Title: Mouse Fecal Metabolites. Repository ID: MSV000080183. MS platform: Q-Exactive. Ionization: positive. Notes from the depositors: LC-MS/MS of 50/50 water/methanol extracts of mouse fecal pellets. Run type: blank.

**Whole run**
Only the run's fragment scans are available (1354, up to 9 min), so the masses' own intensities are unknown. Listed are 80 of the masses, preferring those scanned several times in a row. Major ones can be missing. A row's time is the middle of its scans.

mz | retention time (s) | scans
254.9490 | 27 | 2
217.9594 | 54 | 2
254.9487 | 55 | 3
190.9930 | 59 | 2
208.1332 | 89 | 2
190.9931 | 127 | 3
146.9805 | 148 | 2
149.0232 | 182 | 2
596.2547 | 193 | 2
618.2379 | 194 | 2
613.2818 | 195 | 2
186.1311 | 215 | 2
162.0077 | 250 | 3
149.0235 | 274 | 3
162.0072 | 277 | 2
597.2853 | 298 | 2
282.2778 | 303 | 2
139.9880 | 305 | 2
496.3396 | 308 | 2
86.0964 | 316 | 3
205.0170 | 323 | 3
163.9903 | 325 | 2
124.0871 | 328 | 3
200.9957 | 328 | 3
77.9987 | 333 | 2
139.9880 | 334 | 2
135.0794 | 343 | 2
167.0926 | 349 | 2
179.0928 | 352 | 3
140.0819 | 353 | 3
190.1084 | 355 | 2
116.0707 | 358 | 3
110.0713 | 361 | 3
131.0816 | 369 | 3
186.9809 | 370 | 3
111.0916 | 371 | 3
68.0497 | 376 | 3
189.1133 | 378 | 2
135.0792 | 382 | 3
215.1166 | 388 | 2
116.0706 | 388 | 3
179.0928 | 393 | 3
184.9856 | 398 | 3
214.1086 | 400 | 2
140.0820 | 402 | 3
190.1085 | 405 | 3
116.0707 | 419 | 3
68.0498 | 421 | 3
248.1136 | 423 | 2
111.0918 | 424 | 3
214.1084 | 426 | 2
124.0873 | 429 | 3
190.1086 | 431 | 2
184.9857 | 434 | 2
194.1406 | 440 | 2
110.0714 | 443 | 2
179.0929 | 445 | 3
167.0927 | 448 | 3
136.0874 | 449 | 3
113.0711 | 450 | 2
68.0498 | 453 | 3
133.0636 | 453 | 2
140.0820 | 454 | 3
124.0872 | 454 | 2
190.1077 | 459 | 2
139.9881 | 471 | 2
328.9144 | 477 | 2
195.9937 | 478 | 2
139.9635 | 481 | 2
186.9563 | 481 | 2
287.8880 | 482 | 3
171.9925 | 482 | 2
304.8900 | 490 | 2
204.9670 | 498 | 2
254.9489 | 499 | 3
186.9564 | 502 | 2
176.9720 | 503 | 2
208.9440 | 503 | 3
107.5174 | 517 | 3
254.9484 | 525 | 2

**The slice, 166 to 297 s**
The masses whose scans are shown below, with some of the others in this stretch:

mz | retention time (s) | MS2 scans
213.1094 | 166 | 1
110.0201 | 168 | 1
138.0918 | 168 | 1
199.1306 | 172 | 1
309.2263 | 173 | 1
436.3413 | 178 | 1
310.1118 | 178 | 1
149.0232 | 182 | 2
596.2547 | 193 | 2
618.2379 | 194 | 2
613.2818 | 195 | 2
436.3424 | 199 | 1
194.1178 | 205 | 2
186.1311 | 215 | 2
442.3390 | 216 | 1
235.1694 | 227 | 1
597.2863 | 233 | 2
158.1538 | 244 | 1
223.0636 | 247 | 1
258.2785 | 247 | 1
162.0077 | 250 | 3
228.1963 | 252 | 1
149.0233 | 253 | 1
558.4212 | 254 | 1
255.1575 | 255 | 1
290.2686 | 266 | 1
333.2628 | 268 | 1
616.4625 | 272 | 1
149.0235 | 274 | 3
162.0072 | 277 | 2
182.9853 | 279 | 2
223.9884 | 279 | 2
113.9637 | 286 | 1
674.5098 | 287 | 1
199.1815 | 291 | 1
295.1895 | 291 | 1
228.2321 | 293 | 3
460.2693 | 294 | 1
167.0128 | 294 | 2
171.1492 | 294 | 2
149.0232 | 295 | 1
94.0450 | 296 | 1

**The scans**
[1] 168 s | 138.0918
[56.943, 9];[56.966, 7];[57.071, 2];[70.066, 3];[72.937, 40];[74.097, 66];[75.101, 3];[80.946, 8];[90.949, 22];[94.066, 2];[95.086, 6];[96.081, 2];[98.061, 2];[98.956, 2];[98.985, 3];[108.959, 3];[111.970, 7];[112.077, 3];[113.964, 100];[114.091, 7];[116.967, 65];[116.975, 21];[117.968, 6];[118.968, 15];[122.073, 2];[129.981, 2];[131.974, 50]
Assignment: Likely inorganic or metal-containing ion.

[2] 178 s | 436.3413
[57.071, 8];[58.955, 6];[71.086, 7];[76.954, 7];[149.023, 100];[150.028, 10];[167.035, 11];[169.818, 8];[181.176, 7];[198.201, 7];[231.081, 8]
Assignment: [M+NH4]+ of C26H42O4; probably Diisononyl phthalate, CC(C)CCCCCCOC(=O)c1ccccc1C(=O)OCCCCCCC(C)C or a near isomer.
Ranked candidates for C26H42O4 [M+NH4]+:
  Diisononyl phthalate, CC(C)CCCCCCOC(=O)c1ccccc1C(=O)OCCCCCCC(C)C: 39%
  Bis(3,5,5-trimethylhexyl) phthalate, CC(CCOC(=O)c1ccccc1C(=O)OCCC(C)CC(C)(C)C)CC(C)(C)C: 6%
  Dinonyl phthalate, CCCCCCCCCOC(=O)c1ccccc1C(=O)OCCCCCCCCC: 4%
  other: 51%
Peaks:
  m/z 167.035 C8H7O4+
  m/z 149.023 C8H5O3+
  m/z 71.086 C5H11+
  m/z 57.071 C4H9+

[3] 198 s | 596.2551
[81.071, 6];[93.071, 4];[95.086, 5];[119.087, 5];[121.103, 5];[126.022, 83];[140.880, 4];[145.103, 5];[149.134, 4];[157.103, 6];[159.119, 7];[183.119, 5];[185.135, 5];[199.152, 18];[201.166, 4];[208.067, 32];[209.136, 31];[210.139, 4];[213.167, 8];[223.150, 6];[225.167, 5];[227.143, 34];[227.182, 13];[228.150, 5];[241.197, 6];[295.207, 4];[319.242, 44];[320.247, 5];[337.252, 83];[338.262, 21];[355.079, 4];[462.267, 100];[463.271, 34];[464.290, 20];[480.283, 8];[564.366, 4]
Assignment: Tentatively 3-Sulfocholyltaurine, CC(CCC(=O)NCCS(=O)(=O)O)C1CCC2C3C(O)CC4CC(OS(=O)(=O)O)CCC4(C)C3CC(O)C12C or a related isomer (C26H45NO10S2, [M+H]+). Class: Steroids and steroid derivatives.
Ranked candidates for C26H45NO10S2 [M+H]+:
  3-Sulfocholyltaurine, CC(CCC(=O)NCCS(=O)(=O)O)C1CCC2C3C(O)CC4CC(OS(=O)(=O)O)CCC4(C)C3CC(O)C12C: 40%
  CC(CCC(=O)NCCS(=O)(=O)O)C1CCC2C3C(OS(=O)(=O)O)CC4CC(O)CCC4(C)C3CC(O)C12C: 13%
  CC(CCC(=O)NCCS(=O)(=O)O)C1CCC2C3C(OS(=O)(=O)O)C(O)C4CC(O)CCC4(C)C3CCC12C: 6%
  other: 41%
Peaks:
  m/z 337.252 C24H33O+
  m/z 319.242 C24H31+
  m/z 227.182 C14H27S+
  m/z 227.143 C16H19O+
  m/z 213.167 C13H25S+
  m/z 209.136 C13H21S+
  m/z 201.166 C12H25S+
  m/z 199.152 C12H23S+
  m/z 157.103 C12H13+
  m/z 149.134 C11H17+
  m/z 126.022 C2H8NO3S+
  m/z 121.103 C9H13+
  m/z 119.087 C9H11+
  m/z 95.086 C7H11+
  m/z 81.071 C6H9+

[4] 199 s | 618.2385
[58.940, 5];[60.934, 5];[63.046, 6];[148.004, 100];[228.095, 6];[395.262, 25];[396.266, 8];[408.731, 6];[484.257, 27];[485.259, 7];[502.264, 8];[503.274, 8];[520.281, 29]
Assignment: Comes out with scan 3, and the two masses fit one molecule, C26H45NO10S2, as [M+H]+ there and [M+Na]+ here. So this ion is probably C26H45NNaO10S2+.
Ranked candidates for C26H45NO10S2 [M+Na]+:
  3-Sulfocholyltaurine, CC(CCC(=O)NCCS(=O)(=O)O)C1CCC2C3C(O)CC4CC(OS(=O)(=O)O)CCC4(C)C3CC(O)C12C: 14%
  CC(CCC(=O)NCCS(=O)(=O)O)C1CCC2C3C(OS(=O)(=O)O)C(O)C4CC(O)CCC4(C)C3CCC12C: 4%
  CC(CCC(=O)NCCS(=O)(=O)O)C1CCC2C3C(OS(=O)(=O)O)CC4CC(O)CCC4(C)C3CC(O)C12C: 4%
  other: 78%

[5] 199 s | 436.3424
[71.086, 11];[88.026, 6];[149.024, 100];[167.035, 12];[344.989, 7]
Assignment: Likely formula C26H42O4 ([M+NH4]+, ion C26H46NO4+).
Ranked candidates for C26H42O4 [M+NH4]+:
  Dinonyl phthalate, CCCCCCCCCOC(=O)c1ccccc1C(=O)OCCCCCCCCC: 11%
  Octyl decyl phthalate, CCCCCCCCCCOC(=O)c1ccccc1C(=O)OCCCCCCCC: 5%
  1-O-heptyl 2-O-undecyl benzene-1,2-dicarboxylate, CCCCCCCCCCCOC(=O)c1ccccc1C(=O)OCCCCCCC: 4%
  bis(2-ethylheptyl) benzene-1,2-dicarboxylate, CCCCCC(CC)COC(=O)c1ccccc1C(=O)OCC(CC)CCCCC: 3%
  other: 77%
Peaks:
  m/z 167.035 C8H7O4+
  m/z 149.024 C8H5O3+
  m/z 71.086 C5H11+

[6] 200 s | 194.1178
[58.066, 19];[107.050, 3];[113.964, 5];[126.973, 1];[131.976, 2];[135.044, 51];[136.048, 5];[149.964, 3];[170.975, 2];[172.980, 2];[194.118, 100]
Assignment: Likely formula C11H15NO2 ([M+H]+, ion C11H16NO2+). This scan alone may not settle the call.
Ranked candidates for C11H15NO2 [M+H]+:
  2-phenyl-2-(propylamino)acetic acid, CCCNC(C(=O)O)c1ccccc1: 42%
  Butyl 4-aminobenzoate, CCCCOC(=O)c1ccc(N)cc1: 3%
  other: 55%
Peaks:
  m/z 194.118 precursor
  m/z 135.044 C8H7O2+ loss of C3H9N
  m/z 107.050 C7H7O+ loss of C4H9NO
  m/z 58.066 C3H8N+

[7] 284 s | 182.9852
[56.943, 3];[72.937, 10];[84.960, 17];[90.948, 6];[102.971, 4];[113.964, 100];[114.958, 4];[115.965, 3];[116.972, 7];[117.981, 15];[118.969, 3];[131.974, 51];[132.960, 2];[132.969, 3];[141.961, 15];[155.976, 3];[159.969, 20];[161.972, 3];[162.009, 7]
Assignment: Likely inorganic or metal-containing ion.

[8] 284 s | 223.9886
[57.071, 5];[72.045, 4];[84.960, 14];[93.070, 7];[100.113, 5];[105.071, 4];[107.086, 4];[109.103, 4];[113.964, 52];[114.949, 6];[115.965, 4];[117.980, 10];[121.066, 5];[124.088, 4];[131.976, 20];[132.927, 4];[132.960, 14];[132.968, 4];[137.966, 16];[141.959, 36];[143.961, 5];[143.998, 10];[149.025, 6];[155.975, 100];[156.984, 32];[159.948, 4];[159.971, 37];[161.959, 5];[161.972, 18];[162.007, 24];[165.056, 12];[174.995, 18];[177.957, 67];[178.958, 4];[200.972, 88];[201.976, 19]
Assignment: Likely inorganic or metal-containing ion.

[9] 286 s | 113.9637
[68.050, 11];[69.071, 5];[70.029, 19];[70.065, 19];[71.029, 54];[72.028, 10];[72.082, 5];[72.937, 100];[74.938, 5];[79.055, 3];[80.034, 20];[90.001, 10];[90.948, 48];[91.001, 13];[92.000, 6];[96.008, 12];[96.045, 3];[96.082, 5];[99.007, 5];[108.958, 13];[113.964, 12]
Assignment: Probably not a sample metabolite as such: iron adduct ion, FeC2H4NO+. This scan alone may not settle the call.

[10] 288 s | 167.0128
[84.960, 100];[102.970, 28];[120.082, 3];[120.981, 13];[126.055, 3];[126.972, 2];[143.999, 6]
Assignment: Likely inorganic or metal-containing ion.

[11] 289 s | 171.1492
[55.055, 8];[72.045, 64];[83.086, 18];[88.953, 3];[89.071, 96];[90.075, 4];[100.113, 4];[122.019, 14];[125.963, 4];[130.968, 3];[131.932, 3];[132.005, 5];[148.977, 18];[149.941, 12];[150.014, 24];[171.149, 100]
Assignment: Tentatively 3-Cyclohexyl-1,1-dimethylurea, CN(C)C(=O)NC1CCCCC1 (C9H18N2O, [M+H]+).
Ranked candidates for C9H18N2O [M+H]+:
  3-Cyclohexyl-1,1-dimethylurea, CN(C)C(=O)NC1CCCCC1: 62%
  other: 38%
Peaks:
  m/z 171.149 precursor
  m/z 89.071 C3H9N2O+ loss of C6H10
  m/z 83.086 C6H11+ loss of C3H8N2O
  m/z 72.045 C3H6NO+ loss of C6H13N
  m/z 55.055 C4H7+

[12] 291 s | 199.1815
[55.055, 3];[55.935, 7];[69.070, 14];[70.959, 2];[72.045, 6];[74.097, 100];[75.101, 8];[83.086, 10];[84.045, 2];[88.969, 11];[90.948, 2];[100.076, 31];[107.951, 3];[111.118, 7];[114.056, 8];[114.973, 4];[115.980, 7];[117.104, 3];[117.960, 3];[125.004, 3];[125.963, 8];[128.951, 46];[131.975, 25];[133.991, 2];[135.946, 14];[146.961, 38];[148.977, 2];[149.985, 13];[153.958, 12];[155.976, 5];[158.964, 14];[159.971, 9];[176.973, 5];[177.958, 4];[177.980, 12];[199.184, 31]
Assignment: Likely formula C11H22N2O ([M+H]+, ion C11H23N2O+). Some main peaks are unassigned, so the spectrum may be mixed.

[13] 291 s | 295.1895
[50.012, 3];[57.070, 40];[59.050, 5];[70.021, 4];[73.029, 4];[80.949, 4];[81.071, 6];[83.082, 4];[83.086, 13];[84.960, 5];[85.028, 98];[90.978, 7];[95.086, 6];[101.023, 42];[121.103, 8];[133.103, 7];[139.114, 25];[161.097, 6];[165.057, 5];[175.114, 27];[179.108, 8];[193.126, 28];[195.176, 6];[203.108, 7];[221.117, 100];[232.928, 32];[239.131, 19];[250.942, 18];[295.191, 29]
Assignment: Likely formula C17H26O4 ([M+H]+, ion C17H27O4+).
Peaks:
  m/z 295.191 precursor
  m/z 221.117 C13H17O3+ loss of C4H10O
  m/z 195.176 C13H23O+
  m/z 179.108 C11H15O2+
  m/z 165.057 C9H9O3+
  m/z 161.097 C11H13O+
  m/z 139.114 C9H15O+
  m/z 133.103 C10H13+
  m/z 121.103 C9H13+
  m/z 101.023 C4H5O3+
  m/z 95.086 C7H11+
  m/z 85.028 C4H5O2+
  m/z 83.086 C6H11+
  m/z 81.071 C6H9+
  m/z 59.050 C3H7O+
  m/z 57.070 C4H9+

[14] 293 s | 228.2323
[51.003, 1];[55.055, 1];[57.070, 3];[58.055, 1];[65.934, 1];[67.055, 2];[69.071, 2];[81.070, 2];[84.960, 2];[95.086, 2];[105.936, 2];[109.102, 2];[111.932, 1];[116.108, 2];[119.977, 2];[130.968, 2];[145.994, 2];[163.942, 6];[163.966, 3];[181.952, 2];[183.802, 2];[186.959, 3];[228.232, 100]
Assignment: The ion is C14H30NO+. This scan alone may not settle the call.

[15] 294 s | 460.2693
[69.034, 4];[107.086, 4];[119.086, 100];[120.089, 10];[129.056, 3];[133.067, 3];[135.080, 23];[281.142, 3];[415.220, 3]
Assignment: No formula scored well. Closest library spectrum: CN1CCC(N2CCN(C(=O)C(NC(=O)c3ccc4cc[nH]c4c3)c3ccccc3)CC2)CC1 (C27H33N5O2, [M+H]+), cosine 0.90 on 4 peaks; too weak to name it.

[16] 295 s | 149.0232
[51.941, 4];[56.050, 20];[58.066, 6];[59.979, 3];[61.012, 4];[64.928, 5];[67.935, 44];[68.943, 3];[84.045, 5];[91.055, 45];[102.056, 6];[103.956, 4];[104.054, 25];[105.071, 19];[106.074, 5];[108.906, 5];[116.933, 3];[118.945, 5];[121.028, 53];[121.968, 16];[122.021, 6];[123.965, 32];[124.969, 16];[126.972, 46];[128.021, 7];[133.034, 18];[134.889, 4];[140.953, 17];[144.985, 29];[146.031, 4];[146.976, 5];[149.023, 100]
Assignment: Tentative composition C8H5O3+. Some main peaks are unassigned, so the spectrum may be mixed.

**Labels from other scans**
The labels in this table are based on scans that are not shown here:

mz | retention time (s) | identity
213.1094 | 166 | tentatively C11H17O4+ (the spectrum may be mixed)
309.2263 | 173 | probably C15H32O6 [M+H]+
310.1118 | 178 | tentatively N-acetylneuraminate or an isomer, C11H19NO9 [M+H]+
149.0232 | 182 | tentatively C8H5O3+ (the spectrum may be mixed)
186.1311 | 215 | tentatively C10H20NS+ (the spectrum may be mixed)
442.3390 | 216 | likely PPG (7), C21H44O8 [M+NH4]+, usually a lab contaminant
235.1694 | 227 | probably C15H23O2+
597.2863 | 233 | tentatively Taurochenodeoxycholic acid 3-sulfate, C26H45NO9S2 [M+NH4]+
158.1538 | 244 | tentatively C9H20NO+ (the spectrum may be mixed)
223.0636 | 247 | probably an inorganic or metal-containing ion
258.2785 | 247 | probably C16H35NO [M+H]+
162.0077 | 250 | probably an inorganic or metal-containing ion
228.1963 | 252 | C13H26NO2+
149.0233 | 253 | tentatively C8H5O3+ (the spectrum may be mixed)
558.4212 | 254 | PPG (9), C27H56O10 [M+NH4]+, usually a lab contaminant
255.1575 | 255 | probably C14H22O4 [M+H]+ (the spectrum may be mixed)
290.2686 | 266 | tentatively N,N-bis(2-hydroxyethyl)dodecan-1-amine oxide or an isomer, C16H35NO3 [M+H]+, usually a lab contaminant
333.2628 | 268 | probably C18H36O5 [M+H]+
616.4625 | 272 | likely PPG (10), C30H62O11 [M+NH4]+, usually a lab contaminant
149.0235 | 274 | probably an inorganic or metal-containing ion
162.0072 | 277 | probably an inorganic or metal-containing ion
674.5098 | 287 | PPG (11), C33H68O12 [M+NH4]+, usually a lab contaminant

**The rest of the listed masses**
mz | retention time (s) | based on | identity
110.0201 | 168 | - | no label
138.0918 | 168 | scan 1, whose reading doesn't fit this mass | no label
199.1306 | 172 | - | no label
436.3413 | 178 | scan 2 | likely Diisononyl phthalate or an isomer, C26H42O4 [M+NH4]+, usually a lab contaminant
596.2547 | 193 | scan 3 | tentatively 3-Sulfocholyltaurine or an isomer, C26H45NO10S2 [M+H]+
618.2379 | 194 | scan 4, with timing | probably [M+Na]+ of the molecule that gives 596.2547 (tentatively 3-Sulfocholyltaurine or an isomer)
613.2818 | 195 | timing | probably [M+NH4]+ of the molecule that gives 596.2547 (tentatively 3-Sulfocholyltaurine or an isomer)
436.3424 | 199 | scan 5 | probably C26H42O4 [M+NH4]+
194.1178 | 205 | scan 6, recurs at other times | probably C11H15NO2 [M+H]+ (perhaps background, or a peak's tail)
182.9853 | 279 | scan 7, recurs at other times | probably an inorganic or metal-containing ion (perhaps background, or a peak's tail)
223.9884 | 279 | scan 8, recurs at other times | probably an inorganic or metal-containing ion (perhaps background, or a peak's tail)
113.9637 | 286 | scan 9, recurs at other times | probably an iron adduct ion (perhaps background, or a peak's tail)
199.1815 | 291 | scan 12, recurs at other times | probably C11H22N2O [M+H]+ (the spectrum may be mixed) (perhaps background, or a peak's tail)
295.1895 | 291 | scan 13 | probably C17H26O4 [M+H]+
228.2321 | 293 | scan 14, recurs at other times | probably C14H30NO+ (perhaps background, or a peak's tail)
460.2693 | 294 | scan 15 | no label
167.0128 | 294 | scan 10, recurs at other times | probably an inorganic or metal-containing ion (perhaps background, or a peak's tail)
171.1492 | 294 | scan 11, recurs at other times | tentatively 3-Cyclohexyl-1,1-dimethylurea, C9H18N2O [M+H]+ (perhaps background, or a peak's tail)
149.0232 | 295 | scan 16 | tentatively C8H5O3+ (the spectrum may be mixed)
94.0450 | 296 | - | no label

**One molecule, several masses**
- At 193 s, 3 masses probably come from one molecule, tentatively 3-Sulfocholyltaurine or an isomer (C26H45NO10S2): 596.2547 [M+H]+, 618.2379 [M+Na]+ and 613.2818 [M+NH4]+.